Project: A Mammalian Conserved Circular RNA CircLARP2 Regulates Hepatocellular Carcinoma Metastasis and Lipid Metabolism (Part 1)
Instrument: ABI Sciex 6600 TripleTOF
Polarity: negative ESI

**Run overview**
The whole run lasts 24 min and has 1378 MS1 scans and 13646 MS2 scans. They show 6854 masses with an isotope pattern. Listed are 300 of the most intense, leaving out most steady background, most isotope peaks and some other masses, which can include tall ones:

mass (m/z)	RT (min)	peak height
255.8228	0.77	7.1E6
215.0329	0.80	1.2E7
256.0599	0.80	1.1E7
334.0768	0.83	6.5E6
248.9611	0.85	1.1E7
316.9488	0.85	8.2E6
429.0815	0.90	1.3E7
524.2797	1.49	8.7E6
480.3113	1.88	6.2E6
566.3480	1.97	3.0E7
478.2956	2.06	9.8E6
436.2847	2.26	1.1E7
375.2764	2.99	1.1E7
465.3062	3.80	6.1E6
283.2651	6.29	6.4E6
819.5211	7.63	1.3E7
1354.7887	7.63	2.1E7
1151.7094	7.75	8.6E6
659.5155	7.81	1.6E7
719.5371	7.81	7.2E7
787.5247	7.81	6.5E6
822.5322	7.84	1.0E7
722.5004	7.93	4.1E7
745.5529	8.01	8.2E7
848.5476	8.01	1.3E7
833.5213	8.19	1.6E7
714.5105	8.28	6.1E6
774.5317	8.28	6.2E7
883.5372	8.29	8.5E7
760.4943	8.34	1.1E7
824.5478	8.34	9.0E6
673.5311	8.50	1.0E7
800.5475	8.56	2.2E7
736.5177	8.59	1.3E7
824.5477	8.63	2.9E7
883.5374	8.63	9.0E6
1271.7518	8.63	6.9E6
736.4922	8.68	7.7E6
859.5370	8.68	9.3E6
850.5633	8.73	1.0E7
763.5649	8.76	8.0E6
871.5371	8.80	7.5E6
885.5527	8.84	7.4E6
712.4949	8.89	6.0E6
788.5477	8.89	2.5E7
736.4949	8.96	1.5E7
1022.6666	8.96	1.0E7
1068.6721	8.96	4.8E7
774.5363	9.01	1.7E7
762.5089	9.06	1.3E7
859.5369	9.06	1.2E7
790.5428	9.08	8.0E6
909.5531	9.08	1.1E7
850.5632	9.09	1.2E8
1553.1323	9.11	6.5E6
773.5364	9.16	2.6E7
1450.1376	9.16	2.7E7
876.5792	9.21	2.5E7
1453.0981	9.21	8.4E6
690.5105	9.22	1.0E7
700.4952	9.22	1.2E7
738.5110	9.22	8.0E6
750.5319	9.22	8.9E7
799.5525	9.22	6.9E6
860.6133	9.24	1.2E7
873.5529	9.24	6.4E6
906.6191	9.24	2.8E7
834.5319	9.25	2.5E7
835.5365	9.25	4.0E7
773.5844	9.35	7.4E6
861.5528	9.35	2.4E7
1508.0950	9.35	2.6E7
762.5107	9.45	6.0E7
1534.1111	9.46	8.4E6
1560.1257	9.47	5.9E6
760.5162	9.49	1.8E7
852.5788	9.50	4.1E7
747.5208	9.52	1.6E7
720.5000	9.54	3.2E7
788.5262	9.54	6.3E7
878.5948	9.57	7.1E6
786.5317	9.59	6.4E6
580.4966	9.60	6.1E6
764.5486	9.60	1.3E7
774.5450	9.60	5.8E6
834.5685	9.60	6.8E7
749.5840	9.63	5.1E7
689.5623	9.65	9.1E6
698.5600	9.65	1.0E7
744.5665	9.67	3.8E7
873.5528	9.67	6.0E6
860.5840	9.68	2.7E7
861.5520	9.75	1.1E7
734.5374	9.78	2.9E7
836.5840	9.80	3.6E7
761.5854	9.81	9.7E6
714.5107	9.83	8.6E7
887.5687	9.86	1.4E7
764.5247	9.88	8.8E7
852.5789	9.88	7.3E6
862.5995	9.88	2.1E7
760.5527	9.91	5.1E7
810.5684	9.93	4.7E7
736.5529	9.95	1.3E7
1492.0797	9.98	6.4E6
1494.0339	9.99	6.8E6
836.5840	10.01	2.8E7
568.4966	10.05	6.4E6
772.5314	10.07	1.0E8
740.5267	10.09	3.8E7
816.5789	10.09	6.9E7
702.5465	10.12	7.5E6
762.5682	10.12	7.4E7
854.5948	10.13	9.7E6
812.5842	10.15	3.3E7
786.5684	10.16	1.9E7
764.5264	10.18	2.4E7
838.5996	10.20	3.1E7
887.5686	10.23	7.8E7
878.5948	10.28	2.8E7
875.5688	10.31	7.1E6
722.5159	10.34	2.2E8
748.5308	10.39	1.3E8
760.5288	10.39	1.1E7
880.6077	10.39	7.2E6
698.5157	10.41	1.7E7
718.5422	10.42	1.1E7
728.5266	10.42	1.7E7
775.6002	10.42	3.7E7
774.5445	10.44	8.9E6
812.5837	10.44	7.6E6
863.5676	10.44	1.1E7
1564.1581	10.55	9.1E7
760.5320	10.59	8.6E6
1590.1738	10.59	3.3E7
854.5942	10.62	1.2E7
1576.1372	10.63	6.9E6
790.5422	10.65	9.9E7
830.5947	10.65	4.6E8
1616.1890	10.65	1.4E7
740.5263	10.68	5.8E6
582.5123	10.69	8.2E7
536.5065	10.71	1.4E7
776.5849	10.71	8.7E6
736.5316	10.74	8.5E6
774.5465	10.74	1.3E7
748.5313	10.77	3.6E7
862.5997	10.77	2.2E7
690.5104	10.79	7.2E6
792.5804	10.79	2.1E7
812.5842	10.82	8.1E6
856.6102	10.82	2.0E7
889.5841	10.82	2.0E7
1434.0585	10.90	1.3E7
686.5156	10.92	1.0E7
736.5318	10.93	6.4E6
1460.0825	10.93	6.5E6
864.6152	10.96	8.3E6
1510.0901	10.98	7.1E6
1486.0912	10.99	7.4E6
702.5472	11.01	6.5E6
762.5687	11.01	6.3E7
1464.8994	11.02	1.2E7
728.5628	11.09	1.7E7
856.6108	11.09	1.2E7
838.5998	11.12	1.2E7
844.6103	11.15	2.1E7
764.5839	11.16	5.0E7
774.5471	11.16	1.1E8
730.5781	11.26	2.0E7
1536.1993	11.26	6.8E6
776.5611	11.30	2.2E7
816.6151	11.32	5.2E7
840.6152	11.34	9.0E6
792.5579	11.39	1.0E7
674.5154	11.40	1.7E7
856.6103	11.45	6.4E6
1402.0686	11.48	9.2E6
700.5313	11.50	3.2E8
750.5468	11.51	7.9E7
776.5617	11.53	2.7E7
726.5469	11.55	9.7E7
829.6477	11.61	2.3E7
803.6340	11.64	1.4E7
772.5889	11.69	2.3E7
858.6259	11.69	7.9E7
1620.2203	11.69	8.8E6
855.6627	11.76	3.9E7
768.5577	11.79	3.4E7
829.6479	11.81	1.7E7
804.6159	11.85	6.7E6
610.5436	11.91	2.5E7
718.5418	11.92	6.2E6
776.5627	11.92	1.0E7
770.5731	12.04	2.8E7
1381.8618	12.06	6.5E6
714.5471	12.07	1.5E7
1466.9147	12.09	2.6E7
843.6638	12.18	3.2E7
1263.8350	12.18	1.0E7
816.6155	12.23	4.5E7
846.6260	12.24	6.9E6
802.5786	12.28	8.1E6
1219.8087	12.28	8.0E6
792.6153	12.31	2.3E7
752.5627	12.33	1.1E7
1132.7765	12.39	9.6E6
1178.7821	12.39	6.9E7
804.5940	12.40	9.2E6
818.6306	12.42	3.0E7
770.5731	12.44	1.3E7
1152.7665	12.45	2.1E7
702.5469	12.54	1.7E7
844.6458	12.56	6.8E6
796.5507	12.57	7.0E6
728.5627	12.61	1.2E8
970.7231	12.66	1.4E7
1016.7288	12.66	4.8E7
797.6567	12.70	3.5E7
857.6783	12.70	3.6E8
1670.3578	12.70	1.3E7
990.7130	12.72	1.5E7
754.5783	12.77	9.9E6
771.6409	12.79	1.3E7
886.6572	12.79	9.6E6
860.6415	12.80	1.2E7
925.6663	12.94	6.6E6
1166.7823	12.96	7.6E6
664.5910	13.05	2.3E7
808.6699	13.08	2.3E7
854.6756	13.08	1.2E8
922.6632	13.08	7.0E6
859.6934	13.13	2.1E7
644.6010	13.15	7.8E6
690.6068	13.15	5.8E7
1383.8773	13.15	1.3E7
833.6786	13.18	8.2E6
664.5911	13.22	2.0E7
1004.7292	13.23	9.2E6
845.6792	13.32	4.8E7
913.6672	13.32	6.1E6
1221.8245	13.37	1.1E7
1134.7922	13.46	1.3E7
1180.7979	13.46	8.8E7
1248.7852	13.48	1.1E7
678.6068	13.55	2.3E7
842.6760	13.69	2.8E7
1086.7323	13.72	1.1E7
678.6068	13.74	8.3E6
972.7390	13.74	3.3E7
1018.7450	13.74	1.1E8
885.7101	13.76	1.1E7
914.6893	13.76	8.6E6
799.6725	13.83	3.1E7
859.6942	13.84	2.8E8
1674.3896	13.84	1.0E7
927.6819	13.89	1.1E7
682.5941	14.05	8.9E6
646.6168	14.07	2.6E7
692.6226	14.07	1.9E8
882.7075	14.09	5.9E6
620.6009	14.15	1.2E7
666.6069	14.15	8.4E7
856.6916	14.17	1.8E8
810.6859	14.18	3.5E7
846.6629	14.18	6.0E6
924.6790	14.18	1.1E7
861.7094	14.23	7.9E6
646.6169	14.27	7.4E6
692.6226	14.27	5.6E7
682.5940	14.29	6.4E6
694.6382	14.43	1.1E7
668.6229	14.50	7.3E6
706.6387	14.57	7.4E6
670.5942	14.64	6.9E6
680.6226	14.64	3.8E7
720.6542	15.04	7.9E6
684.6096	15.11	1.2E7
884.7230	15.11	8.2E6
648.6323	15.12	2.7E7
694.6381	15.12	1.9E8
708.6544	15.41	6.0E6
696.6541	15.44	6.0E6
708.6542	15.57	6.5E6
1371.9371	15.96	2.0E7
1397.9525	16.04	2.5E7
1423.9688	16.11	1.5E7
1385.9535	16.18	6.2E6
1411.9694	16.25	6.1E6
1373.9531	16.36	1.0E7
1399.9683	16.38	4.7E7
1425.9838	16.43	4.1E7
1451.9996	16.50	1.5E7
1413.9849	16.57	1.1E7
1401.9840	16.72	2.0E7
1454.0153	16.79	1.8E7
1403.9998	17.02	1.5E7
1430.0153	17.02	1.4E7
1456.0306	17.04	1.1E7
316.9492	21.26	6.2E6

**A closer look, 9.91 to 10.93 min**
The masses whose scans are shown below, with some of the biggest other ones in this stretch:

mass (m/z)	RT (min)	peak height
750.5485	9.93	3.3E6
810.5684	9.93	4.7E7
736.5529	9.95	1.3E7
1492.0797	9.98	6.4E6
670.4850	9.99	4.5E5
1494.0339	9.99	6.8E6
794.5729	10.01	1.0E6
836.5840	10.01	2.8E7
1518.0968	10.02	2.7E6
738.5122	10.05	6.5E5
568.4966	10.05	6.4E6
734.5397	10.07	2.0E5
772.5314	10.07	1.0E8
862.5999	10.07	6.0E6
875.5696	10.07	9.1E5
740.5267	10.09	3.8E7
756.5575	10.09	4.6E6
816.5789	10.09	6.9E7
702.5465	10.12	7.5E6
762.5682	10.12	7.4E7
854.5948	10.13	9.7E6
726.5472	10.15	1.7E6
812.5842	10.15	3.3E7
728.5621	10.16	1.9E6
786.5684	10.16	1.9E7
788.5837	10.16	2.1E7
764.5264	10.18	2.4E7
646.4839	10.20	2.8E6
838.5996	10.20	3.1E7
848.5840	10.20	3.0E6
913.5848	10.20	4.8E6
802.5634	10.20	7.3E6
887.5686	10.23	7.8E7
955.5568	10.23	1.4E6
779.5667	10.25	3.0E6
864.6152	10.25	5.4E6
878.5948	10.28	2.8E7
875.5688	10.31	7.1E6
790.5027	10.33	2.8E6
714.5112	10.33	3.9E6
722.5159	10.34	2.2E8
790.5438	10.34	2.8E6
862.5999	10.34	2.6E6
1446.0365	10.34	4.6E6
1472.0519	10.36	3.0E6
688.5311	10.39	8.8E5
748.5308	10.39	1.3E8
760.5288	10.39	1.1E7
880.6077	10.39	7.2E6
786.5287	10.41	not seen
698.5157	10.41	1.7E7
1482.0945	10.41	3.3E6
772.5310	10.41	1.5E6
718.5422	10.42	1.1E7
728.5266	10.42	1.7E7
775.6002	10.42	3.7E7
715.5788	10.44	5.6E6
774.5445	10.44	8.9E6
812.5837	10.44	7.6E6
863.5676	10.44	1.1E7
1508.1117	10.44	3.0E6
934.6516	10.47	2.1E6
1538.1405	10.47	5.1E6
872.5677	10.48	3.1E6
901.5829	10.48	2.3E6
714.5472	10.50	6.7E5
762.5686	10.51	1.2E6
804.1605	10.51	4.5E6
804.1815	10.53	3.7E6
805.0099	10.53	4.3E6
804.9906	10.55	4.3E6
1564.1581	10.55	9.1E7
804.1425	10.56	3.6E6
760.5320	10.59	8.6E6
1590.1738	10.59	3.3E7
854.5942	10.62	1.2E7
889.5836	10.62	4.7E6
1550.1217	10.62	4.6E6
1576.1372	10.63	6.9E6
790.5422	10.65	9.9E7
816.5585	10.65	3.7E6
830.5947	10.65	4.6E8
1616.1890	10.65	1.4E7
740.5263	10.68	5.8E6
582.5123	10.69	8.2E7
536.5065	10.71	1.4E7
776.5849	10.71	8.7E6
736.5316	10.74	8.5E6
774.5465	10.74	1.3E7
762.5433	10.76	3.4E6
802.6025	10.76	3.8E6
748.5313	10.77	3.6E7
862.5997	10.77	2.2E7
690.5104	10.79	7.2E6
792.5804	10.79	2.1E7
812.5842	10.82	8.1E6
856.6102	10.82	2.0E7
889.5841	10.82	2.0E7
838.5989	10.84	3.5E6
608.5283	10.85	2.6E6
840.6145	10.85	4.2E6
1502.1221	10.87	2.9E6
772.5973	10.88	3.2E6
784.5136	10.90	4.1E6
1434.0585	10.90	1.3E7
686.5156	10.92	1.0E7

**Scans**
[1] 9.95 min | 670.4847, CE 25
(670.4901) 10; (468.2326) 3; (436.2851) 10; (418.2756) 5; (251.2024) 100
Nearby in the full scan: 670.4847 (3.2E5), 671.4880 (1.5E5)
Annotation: Probably PE O-32:3, C37H70NO7P, as [M-H]-.
Assigned peaks: 251.2024 C16H27O2-; 436.2851 C21H43NO6P-; 670.4901 C37H69NO7P- (precursor)

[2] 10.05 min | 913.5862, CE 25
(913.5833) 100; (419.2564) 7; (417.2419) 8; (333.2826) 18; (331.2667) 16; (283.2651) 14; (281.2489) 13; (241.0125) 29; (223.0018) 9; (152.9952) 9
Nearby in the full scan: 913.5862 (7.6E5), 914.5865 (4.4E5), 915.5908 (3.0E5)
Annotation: Level 3: PI 40:4 | C49H87O13P | [M-H]-. Sum composition; the individual chains are not resolved.
Assigned peaks: 223.0018 C6H8O7P-; 241.0125 C6H10O8P-; 281.2489 C18H33O2-; 283.2651 C18H35O2-; 417.2419 C21H38O6P-; 913.5833 C49H86O13P- (precursor)

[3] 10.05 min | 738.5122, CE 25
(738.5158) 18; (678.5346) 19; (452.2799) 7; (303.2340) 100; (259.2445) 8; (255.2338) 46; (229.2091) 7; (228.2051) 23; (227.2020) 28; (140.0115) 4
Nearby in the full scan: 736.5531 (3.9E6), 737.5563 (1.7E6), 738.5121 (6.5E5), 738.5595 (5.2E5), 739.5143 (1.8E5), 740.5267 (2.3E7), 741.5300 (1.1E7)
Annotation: PE 16:0_20:4, C41H74NO8P, [M-H]-; phosphatidylethanolamine by its class-specific fragments.
Assigned peaks: 140.0115 C2H7NO4P-; 227.2020 C14H27O2-; 255.2338 C16H31O2-; 259.2445 C19H31-; 303.2340 C20H31O2-; 452.2799 C21H43NO7P-; 738.5158 C41H73NO8P- (precursor)

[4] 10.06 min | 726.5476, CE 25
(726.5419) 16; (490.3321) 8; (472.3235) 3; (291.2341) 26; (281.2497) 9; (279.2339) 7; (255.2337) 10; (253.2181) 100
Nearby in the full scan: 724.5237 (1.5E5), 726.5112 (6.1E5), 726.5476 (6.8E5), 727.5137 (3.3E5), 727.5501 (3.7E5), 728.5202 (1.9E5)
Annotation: Likely formula C41H78NO7P ([M-H]-, ion C41H77NO7P-). Class: Glycerophospholipids.
Assigned peaks: 253.2181 C16H29O2-; 255.2337 C16H31O2-; 279.2339 C18H31O2-; 281.2497 C18H33O2-; 291.2341 C19H31O2-; 490.3321 C25H49NO6P-; 726.5419 C41H77NO7P- (precursor)

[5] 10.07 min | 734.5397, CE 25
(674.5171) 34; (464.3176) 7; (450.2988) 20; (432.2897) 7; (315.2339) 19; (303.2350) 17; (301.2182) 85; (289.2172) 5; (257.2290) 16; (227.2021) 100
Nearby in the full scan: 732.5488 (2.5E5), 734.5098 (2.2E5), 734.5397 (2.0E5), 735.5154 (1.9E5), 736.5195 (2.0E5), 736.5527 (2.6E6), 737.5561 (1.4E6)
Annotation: Likely formula C38H76NO7P ([M+HCOO]-, ion C39H77NO9P-). Class: Glycerophospholipids.
Assigned peaks: 227.2021 C14H27O2-; 257.2290 C19H29-; 289.2172 C19H29O2-; 301.2182 C20H29O2-; 315.2339 C21H31O2-; 432.2897 C22H43NO5P-; 674.5171 C37H73NO7P- (loss of C2H4O2)

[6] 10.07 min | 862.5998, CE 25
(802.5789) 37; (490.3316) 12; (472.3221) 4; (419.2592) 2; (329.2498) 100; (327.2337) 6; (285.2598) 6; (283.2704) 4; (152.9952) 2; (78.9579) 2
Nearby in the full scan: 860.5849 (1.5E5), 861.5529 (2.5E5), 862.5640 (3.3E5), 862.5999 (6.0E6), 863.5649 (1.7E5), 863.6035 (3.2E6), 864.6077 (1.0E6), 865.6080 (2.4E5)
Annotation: Likely formula C48H84NO7P ([M+HCOO]-, ion C49H85NO9P-). Class: Glycerophospholipids.
Assigned peaks: 285.2598 C21H33-; 327.2337 C22H31O2-; 329.2498 C22H33O2-; 490.3316 C25H49NO6P-; 802.5789 C47H81NO7P- (loss of C2H4O2)

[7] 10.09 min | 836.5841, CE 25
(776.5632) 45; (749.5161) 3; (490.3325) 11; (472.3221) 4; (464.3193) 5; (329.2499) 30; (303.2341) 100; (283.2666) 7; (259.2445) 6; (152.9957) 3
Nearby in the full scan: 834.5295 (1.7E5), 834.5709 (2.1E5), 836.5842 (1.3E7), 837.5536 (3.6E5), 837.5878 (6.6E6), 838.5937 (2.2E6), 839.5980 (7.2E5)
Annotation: The ion is C47H83NO9P-. Class: Glycerophospholipids.
Assigned peaks: 259.2445 C19H31-; 303.2341 C20H31O2-; 329.2499 C22H33O2-; 472.3221 C25H47NO5P-; 490.3325 C25H49NO6P-; 776.5632 C45H79NO7P- (loss of C2H4O2)

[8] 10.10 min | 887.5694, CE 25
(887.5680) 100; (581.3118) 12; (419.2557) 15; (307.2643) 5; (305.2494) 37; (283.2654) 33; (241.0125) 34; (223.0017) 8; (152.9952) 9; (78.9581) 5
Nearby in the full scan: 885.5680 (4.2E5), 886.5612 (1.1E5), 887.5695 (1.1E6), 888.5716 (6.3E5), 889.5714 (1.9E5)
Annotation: PI 18:0_20:3, C47H85O13P, [M-H]-; phosphatidylinositol by its class-specific fragments.
Assigned peaks: 223.0017 C6H8O7P-; 241.0125 C6H10O8P-; 283.2654 C18H35O2-; 305.2494 C20H33O2-; 307.2643 C20H35O2-; 581.3118 C27H50O11P-; 887.5680 C47H84O13P- (precursor)

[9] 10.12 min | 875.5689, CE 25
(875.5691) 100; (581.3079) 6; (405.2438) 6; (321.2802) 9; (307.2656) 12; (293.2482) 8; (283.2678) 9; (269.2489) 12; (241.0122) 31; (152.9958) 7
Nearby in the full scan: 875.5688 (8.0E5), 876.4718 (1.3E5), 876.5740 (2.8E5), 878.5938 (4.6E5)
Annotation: [M-H]- of PI 37:2, C46H85O13P (rule-based lipid annotation). Sum composition; the individual chains are not resolved.
Assigned peaks: 152.9958 C3H6O5P-; 241.0122 C6H10O8P-; 269.2489 C17H33O2-; 307.2656 C20H35O2-; 321.2802 C21H37O2-; 405.2438 C27H33O3-; 875.5691 C46H84O13P- (precursor)

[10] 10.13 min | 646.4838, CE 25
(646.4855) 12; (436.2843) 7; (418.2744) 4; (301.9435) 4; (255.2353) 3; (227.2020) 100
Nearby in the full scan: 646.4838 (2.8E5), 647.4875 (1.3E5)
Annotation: The ion is C35H69NO7P-. Class: Glycerophospholipids.
Assigned peaks: 227.2020 C14H27O2-; 418.2744 C21H41NO5P-; 436.2843 C21H43NO6P-; 646.4855 C35H69NO7P- (precursor)

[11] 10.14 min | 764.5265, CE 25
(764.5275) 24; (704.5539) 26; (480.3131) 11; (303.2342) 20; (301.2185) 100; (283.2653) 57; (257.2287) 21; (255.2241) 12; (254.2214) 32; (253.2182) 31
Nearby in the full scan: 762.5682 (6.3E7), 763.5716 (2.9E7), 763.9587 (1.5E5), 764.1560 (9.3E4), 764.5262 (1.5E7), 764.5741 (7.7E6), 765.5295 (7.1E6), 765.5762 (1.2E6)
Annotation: [M-H]- of PE 18:0_20:5, C43H76NO8P (rule-based lipid annotation). Chain lengths come from the fragments; sn-positions and double-bond positions are open.
Assigned peaks: 253.2182 C16H29O2-; 257.2287 C19H29-; 283.2653 C18H35O2-; 301.2185 C20H29O2-; 303.2342 C20H31O2-; 764.5275 C43H75NO8P- (precursor)

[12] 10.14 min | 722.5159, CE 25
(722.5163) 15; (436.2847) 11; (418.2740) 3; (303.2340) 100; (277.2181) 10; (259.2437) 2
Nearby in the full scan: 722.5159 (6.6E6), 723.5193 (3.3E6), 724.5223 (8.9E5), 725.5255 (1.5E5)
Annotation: Likely formula C41H74NO7P ([M-H]-, ion C41H73NO7P-). Class: Glycerophospholipids.
Assigned peaks: 277.2181 C18H29O2-; 303.2340 C20H31O2-; 436.2847 C21H43NO6P-; 722.5163 C41H73NO7P- (precursor)

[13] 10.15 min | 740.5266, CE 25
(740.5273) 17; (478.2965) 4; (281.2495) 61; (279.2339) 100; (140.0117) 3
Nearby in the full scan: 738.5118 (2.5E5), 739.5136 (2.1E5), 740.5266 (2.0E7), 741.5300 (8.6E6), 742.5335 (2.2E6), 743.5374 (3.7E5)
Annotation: Level 3: PE 18:1_18:2 | C41H76NO8P | [M-H]-. Chain lengths come from the fragments; sn-positions and double-bond positions are open.
Assigned peaks: 279.2339 C18H31O2-; 281.2495 C18H33O2-; 740.5273 C41H75NO8P- (precursor)

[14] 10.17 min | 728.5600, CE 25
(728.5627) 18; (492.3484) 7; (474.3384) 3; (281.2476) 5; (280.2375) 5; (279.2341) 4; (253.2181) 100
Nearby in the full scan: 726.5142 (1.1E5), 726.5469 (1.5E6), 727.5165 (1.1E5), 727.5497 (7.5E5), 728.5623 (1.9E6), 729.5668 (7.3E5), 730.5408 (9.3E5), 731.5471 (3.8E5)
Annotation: Likely formula C41H80NO7P ([M-H]-, ion C41H79NO7P-). Class: Glycerophospholipids.
Assigned peaks: 253.2181 C16H29O2-; 279.2341 C18H31O2-; 492.3484 C25H51NO6P-; 728.5627 C41H79NO7P- (precursor)

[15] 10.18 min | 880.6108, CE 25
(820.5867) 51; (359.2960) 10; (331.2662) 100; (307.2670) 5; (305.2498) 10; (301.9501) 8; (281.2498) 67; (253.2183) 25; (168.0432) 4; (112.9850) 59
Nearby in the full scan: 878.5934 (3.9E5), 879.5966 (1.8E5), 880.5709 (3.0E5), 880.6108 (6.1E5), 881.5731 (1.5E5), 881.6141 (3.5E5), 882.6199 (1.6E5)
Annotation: phosphatidylcholine; PC 18:1_22:4; C48H86NO8P; [M+HCOO]-. Double-bond positions are not determined.
Assigned peaks: 168.0432 C4H11NO4P-; 253.2183 C16H29O2-; 281.2498 C18H33O2-; 305.2498 C20H33O2-; 331.2662 C22H35O2-; 359.2960 C24H39O2-; 820.5867 C47H83NO8P- (loss of C2H4O2)

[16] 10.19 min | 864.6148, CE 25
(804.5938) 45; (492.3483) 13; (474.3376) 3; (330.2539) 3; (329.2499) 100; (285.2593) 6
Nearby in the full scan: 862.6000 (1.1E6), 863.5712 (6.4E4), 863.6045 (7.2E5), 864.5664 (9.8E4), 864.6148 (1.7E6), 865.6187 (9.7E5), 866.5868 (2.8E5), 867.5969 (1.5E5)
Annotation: Likely formula C48H86NO7P ([M+HCOO]-, ion C49H87NO9P-). Class: Glycerophospholipids.
Assigned peaks: 285.2593 C21H33-; 329.2499 C22H33O2-; 492.3483 C25H51NO6P-; 804.5938 C47H83NO7P- (loss of C2H4O2)

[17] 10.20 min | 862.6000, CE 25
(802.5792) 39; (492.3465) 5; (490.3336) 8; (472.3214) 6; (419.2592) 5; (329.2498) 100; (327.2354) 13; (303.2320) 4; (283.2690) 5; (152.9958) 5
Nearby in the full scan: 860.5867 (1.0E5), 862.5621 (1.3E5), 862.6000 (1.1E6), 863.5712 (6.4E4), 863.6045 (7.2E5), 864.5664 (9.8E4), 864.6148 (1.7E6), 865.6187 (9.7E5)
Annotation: Likely formula C48H84NO7P ([M+HCOO]-, ion C49H85NO9P-). Class: Glycerophospholipids.
Assigned peaks: 152.9958 C3H6O5P-; 329.2498 C22H33O2-; 419.2592 C21H40O6P-; 472.3214 C25H47NO5P-; 492.3465 C25H51NO6P-; 802.5792 C47H81NO7P- (loss of C2H4O2)

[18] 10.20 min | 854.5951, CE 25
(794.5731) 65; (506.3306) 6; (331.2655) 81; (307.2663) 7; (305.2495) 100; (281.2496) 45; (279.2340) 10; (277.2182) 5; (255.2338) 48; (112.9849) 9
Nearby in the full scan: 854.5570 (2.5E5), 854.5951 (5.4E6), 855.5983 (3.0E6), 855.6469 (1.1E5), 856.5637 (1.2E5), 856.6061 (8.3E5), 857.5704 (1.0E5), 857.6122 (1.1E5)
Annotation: PC 38:4, C46H84NO8P, [M+HCOO]-; phosphatidylcholine by its class-specific fragments.
Assigned peaks: 255.2338 C16H31O2-; 277.2182 C18H29O2-; 279.2340 C18H31O2-; 281.2496 C18H33O2-; 305.2495 C20H33O2-; 331.2655 C22H35O2-; 794.5731 C45H81NO8P- (loss of C2H4O2)

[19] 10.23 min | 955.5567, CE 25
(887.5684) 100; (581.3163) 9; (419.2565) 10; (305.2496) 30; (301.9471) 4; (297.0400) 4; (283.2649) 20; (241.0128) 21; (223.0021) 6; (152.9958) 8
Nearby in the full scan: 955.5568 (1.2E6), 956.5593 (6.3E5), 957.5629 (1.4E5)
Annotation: Appears at about the same time as scan 8, and together they fit one molecule, C47H85O13P, as [M-H]- there and [M-H+HCOONa]- here. A weak lead: PI 38:3, C47H85O13P, [M-H+HCOONa]-. This ion alone may not settle the call.
Assigned peaks: 283.2649 C18H35O2-; 305.2496 C20H33O2-; 419.2565 C19H41NaO6P-

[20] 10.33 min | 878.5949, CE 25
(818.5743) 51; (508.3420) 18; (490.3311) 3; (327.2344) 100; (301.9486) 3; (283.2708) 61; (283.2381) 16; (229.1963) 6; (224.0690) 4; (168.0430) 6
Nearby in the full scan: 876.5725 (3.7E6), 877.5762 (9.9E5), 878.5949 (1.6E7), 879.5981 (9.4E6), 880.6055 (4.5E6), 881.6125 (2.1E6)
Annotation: The ion is C49H85NO10P-. Class: Glycerophospholipids.
Assigned peaks: 168.0430 C4H11NO4P-; 229.1963 C17H25-; 327.2344 C22H31O2-; 508.3420 C25H51NO7P-; 818.5743 C47H81NO8P- (loss of C2H4O2)

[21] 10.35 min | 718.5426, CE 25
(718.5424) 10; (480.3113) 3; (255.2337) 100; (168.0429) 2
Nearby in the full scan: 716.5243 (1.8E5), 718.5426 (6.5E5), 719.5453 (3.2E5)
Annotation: Probably PE 34:0, C39H78NO8P, as [M-H]-.
Assigned peaks: 255.2337 C16H31O2-; 718.5424 C39H77NO8P- (precursor)

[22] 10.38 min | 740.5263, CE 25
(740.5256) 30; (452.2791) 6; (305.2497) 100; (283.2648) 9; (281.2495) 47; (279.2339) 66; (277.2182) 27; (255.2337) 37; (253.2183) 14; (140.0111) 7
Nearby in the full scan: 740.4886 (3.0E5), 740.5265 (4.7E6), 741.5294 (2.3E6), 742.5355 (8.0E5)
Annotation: Level 3: PE 36:3 | C41H76NO8P | [M-H]-. Only the total of carbons and double bonds is known.
Assigned peaks: 253.2183 C16H29O2-; 255.2337 C16H31O2-; 277.2182 C18H29O2-; 279.2339 C18H31O2-; 281.2495 C18H33O2-; 283.2648 C18H35O2-; 305.2497 C20H33O2-; 452.2791 C21H43NO7P-; 740.5256 C41H75NO8P- (precursor)

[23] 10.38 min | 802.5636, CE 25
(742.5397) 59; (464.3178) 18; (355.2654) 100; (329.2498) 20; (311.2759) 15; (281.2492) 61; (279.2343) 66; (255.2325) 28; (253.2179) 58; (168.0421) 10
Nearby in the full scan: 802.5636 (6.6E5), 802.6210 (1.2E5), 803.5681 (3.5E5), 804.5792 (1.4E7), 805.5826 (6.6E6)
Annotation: Level 3: PC 34:2 | C42H80NO8P | [M+HCOO]-. Only the total of carbons and double bonds is known.
Assigned peaks: 253.2179 C16H29O2-; 279.2343 C18H31O2-; 281.2492 C18H33O2-; 311.2759 C23H35-; 329.2498 C22H33O2-; 355.2654 C24H35O2-; 742.5397 C41H77NO8P- (loss of C2H4O2)

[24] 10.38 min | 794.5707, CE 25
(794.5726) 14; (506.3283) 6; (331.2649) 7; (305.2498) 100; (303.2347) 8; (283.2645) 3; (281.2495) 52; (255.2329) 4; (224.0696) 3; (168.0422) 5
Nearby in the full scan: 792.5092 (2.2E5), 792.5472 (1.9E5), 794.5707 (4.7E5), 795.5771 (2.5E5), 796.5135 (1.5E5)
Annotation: Likely formula C45H82NO8P ([M-H]-, ion C45H81NO8P-). Class: Glycerophospholipids.
Candidates for C45H82NO8P [M-H]-, with the chance of each: PE-NMe2(20:3(5Z,8Z,11Z)/18:1(11Z)), CCCCCCC=CCCCCCCCCCC(=O)OC(COC(=O)CCCC=CCC=CCC=CCCCCCCCC)COP(=O)(O)OCCN(C)C, p=20%; PE-NMe2(18:1(11Z)/20:3(8Z,11Z,14Z)), CCCCCC=CCC=CCC=CCCCCCCC(=O)OC(COC(=O)CCCCCCCCCC=CCCCCCC)COP(=O)(O)OCCN(C)C, p=16%; none of these, p=64%
Assigned peaks: 255.2329 C16H31O2-; 281.2495 C18H33O2-; 303.2347 C20H31O2-; 305.2498 C20H33O2-; 331.2649 C22H35O2-; 506.3283 C25H49NO7P-; 794.5726 C45H81NO8P- (precursor)

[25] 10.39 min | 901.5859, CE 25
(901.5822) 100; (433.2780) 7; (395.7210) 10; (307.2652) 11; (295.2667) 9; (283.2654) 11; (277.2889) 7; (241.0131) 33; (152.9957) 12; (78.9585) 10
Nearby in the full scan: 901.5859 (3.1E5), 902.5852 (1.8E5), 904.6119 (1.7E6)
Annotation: [M-H]- of PI 19:1_20:2, C48H87O13P (rule-based lipid annotation).
Assigned peaks: 78.9585 O3P-; 152.9957 C3H6O5P-; 241.0131 C6H10O8P-; 283.2654 C18H35O2-; 307.2652 C20H35O2-; 901.5822 C48H86O13P- (precursor)

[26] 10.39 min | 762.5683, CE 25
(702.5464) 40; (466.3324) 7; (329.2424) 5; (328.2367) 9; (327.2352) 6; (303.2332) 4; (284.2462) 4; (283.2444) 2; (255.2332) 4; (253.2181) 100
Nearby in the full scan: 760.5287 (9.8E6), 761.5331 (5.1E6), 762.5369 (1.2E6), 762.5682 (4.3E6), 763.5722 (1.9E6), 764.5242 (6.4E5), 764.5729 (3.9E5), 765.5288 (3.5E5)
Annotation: A weak lead: PC O-32:1, C40H80NO7P, [M+HCOO]-.
Assigned peaks: 253.2181 C16H29O2-; 303.2332 C20H31O2-; 466.3324 C23H49NO6P-; 702.5464 C39H77NO7P- (loss of C2H4O2)

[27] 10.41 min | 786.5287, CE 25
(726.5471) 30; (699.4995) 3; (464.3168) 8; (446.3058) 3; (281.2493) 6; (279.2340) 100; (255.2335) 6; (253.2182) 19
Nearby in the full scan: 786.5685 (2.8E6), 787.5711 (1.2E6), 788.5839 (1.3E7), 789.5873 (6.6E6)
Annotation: Likely formula C42H78NO10P ([M-H]-, ion C42H77NO10P-). Class: Glycerophospholipids.
Assigned peaks: 253.2182 C16H29O2-; 255.2335 C16H31O2-; 279.2340 C18H31O2-; 281.2493 C18H33O2-; 464.3168 C23H47NO6P-

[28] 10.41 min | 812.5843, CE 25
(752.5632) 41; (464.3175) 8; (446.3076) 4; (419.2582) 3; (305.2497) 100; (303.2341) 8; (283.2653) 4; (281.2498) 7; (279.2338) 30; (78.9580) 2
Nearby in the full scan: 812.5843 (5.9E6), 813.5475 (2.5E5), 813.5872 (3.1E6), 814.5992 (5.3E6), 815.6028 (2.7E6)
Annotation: Likely formula C44H82NO7P ([M+HCOO]-, ion C45H83NO9P-). Class: Glycerophospholipids.
Assigned peaks: 279.2338 C18H31O2-; 281.2498 C18H33O2-; 283.2653 C18H35O2-; 303.2341 C20H31O2-; 305.2497 C20H33O2-; 464.3175 C23H47NO6P-; 752.5632 C43H79NO7P- (loss of C2H4O2)

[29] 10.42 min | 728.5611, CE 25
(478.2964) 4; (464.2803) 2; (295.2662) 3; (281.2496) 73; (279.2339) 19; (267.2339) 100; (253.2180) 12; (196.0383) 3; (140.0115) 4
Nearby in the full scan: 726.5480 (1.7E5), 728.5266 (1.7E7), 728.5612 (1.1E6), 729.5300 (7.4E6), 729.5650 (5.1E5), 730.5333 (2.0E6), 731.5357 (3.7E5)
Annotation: Likely formula C41H80NO7P ([M-H]-, ion C41H79NO7P-). Class: Glycerophospholipids.
Assigned peaks: 253.2180 C16H29O2-; 267.2339 C17H31O2-; 279.2339 C18H31O2-; 281.2496 C18H33O2-

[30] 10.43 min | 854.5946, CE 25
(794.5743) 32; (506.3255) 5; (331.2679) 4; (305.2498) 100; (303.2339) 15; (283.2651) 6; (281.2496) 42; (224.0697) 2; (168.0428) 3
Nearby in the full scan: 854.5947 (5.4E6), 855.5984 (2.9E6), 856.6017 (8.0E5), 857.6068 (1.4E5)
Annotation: phosphatidylcholine; PC 18:1_20:3; C46H84NO8P; [M+HCOO]-.
Assigned peaks: 281.2496 C18H33O2-; 283.2651 C18H35O2-; 303.2339 C20H31O2-; 305.2498 C20H33O2-; 506.3255 C25H49NO7P-; 794.5743 C45H81NO8P- (loss of C2H4O2)

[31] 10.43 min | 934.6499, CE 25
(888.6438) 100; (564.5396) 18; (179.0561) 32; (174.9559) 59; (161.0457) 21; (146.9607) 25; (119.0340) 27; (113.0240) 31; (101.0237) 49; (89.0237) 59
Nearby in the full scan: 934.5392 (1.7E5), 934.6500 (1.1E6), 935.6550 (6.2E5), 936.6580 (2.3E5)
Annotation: The ion is C49H92NO15-. Class: Sphingolipids.
Assigned peaks: 89.0237 C3H5O3-; 113.0240 C5H5O3-; 161.0457 C6H9O5-; 179.0561 C6H11O6-; 564.5396 C36H70NO3-; 888.6438 C48H90NO13- (loss of CH2O2)

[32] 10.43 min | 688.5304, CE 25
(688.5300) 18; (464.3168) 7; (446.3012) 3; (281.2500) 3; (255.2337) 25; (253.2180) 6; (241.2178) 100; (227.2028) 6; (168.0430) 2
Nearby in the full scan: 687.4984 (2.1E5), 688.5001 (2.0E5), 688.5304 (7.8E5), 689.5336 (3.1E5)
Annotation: The ion is C38H75NO7P-. Class: Glycerophospholipids.
Assigned peaks: 227.2028 C14H27O2-; 241.2178 C15H29O2-; 253.2180 C16H29O2-; 255.2337 C16H31O2-; 464.3168 C23H47NO6P-; 688.5300 C38H75NO7P- (precursor)

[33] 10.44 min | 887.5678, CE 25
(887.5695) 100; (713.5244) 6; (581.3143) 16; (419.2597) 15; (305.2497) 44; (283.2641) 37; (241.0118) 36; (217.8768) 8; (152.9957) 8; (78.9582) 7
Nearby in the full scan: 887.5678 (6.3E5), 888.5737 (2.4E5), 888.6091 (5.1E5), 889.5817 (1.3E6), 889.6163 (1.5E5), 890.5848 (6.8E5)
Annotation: Level 3: PI 18:0_20:3 | C47H85O13P | [M-H]-. Chain lengths come from the fragments; sn-positions and double-bond positions are open.
Assigned peaks: 152.9957 C3H6O5P-; 241.0118 C6H10O8P-; 305.2497 C20H33O2-; 419.2597 C28H35O3-; 713.5244 C40H73O10- (loss of C7H11O3P); 887.5695 C47H84O13P- (precursor)

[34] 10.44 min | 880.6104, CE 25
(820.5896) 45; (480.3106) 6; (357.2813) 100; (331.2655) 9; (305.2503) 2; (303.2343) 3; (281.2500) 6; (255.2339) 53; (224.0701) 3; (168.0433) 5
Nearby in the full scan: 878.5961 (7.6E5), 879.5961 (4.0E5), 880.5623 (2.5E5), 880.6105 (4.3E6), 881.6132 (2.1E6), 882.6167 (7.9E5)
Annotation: [M+HCOO]- of PC 16:0_24:5, C48H86NO8P (rule-based lipid annotation). Double-bond positions are not determined.
Assigned peaks: 168.0433 C4H11NO4P-; 255.2339 C16H31O2-; 281.2500 C18H33O2-; 331.2655 C22H35O2-; 357.2813 C24H37O2-; 480.3106 C23H47NO7P-; 820.5896 C47H83NO8P- (loss of C2H4O2)

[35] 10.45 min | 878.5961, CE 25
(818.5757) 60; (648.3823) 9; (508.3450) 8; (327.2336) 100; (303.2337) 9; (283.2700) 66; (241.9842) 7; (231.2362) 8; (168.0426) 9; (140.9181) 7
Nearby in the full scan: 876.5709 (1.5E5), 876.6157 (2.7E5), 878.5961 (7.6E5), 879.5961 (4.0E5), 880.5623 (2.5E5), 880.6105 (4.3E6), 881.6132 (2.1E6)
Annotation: A weak lead: PC 40:6, C48H84NO8P, [M+HCOO]-.

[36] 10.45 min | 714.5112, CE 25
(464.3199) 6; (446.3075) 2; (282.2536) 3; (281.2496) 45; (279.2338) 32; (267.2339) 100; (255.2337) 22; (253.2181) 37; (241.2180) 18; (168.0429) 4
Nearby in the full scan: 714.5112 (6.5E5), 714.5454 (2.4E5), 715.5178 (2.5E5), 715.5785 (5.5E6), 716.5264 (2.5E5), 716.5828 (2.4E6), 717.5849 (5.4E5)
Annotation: [M-H]- of PE 34:2, C39H74NO8P (rule-based lipid annotation). Sum composition; the individual chains are not resolved.
Assigned peaks: 241.2180 C15H29O2-; 253.2181 C16H29O2-; 255.2337 C16H31O2-; 267.2339 C17H31O2-; 279.2338 C18H31O2-; 281.2496 C18H33O2-

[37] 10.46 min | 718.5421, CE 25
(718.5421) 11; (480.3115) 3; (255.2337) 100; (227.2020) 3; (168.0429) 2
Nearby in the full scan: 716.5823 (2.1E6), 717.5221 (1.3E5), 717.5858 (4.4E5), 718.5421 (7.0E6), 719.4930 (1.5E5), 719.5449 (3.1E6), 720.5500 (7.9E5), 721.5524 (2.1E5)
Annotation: The ion is C39H77NO8P-. Class: Glycerophospholipids.
Assigned peaks: 255.2337 C16H31O2-; 718.5421 C39H77NO8P- (precursor)

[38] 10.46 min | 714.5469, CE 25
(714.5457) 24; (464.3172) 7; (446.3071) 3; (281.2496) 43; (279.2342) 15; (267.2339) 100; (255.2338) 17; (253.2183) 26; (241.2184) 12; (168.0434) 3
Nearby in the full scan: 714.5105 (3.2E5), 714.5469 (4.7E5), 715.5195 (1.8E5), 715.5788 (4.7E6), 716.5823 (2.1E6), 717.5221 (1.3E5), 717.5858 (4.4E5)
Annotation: Likely formula C40H78NO7P ([M-H]-, ion C40H77NO7P-). Class: Glycerophospholipids.
Assigned peaks: 241.2184 C15H29O2-; 253.2183 C16H29O2-; 255.2338 C16H31O2-; 267.2339 C17H31O2-; 279.2342 C18H31O2-; 281.2496 C18H33O2-; 464.3172 C23H47NO6P-; 714.5457 C40H77NO7P- (precursor)

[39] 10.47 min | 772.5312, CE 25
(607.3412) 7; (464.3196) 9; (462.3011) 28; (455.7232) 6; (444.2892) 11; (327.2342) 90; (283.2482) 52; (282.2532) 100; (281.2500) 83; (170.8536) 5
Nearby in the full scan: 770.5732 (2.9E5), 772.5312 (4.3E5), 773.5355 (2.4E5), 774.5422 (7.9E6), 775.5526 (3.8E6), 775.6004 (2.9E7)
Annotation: The ion is C45H75NO7P-. Class: Glycerophospholipids.
Assigned peaks: 281.2500 C18H33O2-; 327.2342 C22H31O2-; 444.2892 C23H43NO5P-; 462.3011 C23H45NO6P-; 464.3196 C30H42NO3-

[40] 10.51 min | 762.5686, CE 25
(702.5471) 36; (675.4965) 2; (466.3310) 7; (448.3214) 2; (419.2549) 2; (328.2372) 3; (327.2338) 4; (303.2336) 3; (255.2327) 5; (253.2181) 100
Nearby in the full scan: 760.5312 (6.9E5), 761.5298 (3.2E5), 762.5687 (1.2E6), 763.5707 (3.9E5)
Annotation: A weak lead: PC O-32:1, C40H80NO7P, [M+HCOO]-.
Assigned peaks: 253.2181 C16H29O2-; 466.3310 C23H49NO6P-; 702.5471 C39H77NO7P- (loss of C2H4O2)

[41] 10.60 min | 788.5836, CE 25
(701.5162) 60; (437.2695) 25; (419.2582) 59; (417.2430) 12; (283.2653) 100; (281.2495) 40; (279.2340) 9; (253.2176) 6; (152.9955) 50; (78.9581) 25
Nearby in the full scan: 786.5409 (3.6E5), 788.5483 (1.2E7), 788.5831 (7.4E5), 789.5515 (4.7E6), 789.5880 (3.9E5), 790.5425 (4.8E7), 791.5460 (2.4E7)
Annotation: Likely formula C43H84NO9P ([M-H]-, ion C43H83NO9P-). Class: Glycerophospholipids. The spectrum may be mixed.
Assigned peaks: 152.9955 C3H6O5P-; 253.2176 C16H29O2-; 279.2340 C18H31O2-; 281.2495 C18H33O2-; 283.2653 C18H35O2-; 417.2430 C21H38O6P-; 419.2582 C21H40O6P-; 437.2695 C21H42O7P-; 701.5162 C39H74O8P- (loss of C4H9NO)

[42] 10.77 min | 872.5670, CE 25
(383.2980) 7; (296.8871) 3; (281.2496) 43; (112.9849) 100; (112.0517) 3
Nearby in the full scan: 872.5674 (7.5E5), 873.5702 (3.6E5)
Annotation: Tentative composition C44H82F3NO10P-. Class: Glycerophospholipids. This ion alone may not settle the call.
Assigned peaks: 281.2496 C18H33O2-

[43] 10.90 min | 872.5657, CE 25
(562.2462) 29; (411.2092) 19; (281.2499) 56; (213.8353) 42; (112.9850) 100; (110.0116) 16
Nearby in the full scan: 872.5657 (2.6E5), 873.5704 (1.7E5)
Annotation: Probably PC 34:1, C42H82NO8P, as [M+CF3COO]-. This ion alone may not settle the call.
Assigned peaks: 281.2499 C18H33O2-

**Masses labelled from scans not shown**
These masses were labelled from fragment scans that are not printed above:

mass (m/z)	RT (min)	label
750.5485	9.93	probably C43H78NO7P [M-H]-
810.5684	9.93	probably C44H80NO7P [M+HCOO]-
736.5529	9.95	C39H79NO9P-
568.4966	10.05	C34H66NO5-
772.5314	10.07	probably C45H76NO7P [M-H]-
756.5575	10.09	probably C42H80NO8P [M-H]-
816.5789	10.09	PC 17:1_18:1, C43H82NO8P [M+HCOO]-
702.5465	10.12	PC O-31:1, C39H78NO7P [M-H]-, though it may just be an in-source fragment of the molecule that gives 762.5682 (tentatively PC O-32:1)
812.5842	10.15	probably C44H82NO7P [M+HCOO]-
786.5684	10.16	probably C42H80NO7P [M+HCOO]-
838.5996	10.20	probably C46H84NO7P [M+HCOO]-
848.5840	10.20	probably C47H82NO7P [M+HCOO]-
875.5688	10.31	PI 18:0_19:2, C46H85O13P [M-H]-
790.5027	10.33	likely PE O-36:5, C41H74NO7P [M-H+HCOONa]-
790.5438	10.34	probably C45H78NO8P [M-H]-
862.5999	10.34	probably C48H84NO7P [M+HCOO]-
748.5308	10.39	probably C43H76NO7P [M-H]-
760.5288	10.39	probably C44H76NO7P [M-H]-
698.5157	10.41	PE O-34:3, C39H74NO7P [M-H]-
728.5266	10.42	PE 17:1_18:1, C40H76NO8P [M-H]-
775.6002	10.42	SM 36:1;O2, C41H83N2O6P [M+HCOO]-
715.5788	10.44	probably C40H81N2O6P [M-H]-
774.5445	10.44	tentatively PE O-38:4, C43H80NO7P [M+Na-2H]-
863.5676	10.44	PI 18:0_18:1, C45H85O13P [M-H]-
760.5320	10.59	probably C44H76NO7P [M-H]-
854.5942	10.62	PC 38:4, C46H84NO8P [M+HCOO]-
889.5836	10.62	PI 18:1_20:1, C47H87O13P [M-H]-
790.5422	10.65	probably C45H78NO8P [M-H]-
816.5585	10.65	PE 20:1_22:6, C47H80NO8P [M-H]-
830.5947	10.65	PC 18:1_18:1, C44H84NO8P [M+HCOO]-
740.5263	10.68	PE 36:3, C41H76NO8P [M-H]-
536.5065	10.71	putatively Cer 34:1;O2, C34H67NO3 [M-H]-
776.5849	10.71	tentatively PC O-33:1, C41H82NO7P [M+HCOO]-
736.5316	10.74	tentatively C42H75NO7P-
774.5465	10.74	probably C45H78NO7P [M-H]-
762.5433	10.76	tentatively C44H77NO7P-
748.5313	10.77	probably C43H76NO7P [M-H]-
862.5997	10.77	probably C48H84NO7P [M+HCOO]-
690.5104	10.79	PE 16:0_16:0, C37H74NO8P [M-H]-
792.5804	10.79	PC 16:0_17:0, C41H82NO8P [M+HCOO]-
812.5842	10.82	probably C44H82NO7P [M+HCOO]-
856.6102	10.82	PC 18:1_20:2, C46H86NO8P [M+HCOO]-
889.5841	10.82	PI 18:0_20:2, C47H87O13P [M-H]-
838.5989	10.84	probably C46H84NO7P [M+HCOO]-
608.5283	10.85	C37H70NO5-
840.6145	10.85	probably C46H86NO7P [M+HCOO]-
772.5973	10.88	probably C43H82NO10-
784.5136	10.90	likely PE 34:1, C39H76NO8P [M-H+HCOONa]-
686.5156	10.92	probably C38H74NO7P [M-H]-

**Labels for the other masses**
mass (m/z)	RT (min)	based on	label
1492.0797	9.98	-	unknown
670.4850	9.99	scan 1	likely PE O-32:3, C37H70NO7P [M-H]-
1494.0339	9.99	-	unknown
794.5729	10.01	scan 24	probably C45H82NO8P [M-H]-
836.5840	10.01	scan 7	C47H83NO9P-
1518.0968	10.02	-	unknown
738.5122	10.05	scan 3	PE 16:0_20:4, C41H74NO8P [M-H]-
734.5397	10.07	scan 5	probably C38H76NO7P [M+HCOO]-
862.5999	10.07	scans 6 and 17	probably C48H84NO7P [M+HCOO]-
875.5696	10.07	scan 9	PI 37:2, C46H85O13P [M-H]-
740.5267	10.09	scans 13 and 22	PE 18:1_18:2, C41H76NO8P [M-H]-
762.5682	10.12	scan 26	tentatively PC O-32:1, C40H80NO7P [M+HCOO]-
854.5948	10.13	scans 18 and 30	PC 38:4, C46H84NO8P [M+HCOO]-
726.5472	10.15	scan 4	probably C41H78NO7P [M-H]-
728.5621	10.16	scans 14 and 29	probably C41H80NO7P [M-H]-
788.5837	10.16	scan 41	probably C43H84NO9P [M-H]- (the spectrum may be mixed)
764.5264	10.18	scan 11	PE 18:0_20:5, C43H76NO8P [M-H]-
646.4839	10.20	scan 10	C35H69NO7P-
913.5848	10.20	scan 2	PI 40:4, C49H87O13P [M-H]-
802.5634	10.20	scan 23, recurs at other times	PC 34:2, C42H80NO8P [M+HCOO]- (perhaps background, or a peak's tail)
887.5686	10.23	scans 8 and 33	PI 18:0_20:3, C47H85O13P [M-H]-
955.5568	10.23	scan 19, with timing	probably [M-H+HCOONa]- of the molecule that gives 887.5686 (PI 18:0_20:3)
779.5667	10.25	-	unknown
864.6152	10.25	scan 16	probably C48H86NO7P [M+HCOO]-
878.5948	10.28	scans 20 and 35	tentatively PC 40:6, C48H84NO8P [M+HCOO]-
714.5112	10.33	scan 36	PE 34:2, C39H74NO8P [M-H]-
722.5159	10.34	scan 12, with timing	probably [M-H]- of the molecule that gives 790.5027 (likely PE O-36:5)
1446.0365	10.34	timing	probably [2M-H]- of the molecule that gives 790.5027 (likely PE O-36:5)
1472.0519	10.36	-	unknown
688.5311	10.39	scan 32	C38H75NO7P-
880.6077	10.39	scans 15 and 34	PC 18:1_22:4, C48H86NO8P [M+HCOO]-
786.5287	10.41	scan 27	probably C42H78NO10P [M-H]- (not in the survey scan, so doubtful)
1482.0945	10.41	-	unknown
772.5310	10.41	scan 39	C45H75NO7P-
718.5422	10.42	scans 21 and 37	likely PE 34:0, C39H78NO8P [M-H]-
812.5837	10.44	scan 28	probably C44H82NO7P [M+HCOO]-
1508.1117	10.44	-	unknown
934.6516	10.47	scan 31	C49H92NO15-
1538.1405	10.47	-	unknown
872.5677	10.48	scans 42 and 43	likely PC 34:1, C42H82NO8P [M+CF3COO]-
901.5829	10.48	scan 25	PI 19:1_20:2, C48H87O13P [M-H]-
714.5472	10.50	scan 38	probably C40H78NO7P [M-H]-
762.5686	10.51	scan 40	tentatively PC O-32:1, C40H80NO7P [M+HCOO]-
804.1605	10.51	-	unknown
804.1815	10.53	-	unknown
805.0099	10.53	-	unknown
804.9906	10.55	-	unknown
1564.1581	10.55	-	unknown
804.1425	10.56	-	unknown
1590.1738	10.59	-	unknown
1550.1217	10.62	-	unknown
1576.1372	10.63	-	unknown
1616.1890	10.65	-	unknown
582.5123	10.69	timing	probably [M+HCOO]- of the molecule that gives 536.5065 (putatively Cer 34:1;O2)
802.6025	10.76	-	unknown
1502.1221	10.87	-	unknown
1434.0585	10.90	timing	probably [2M-H]- of the molecule that gives 784.5136 (likely PE 34:1)

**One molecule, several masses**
- At 10.23 min, 2 masses probably come from one molecule, PI 18:0_20:3 (C47H85O13P): 887.5686 [M-H]- and 955.5568 [M-H+HCOONa]-.
- At 10.33 min, 3 masses probably come from one molecule, likely PE O-36:5 (C41H74NO7P): 790.5027 [M-H+HCOONa]-, 722.5159 [M-H]- and 1446.0365 [2M-H]-.
- At 10.71 min, 2 masses probably come from one molecule, putatively Cer 34:1;O2 (C34H67NO3): 536.5065 [M-H]- and 582.5123 [M+HCOO]-.
- At 10.90 min, 2 masses probably come from one molecule, likely PE 34:1 (C39H76NO8P): 784.5136 [M-H+HCOONa]- and 1434.0585 [2M-H]-.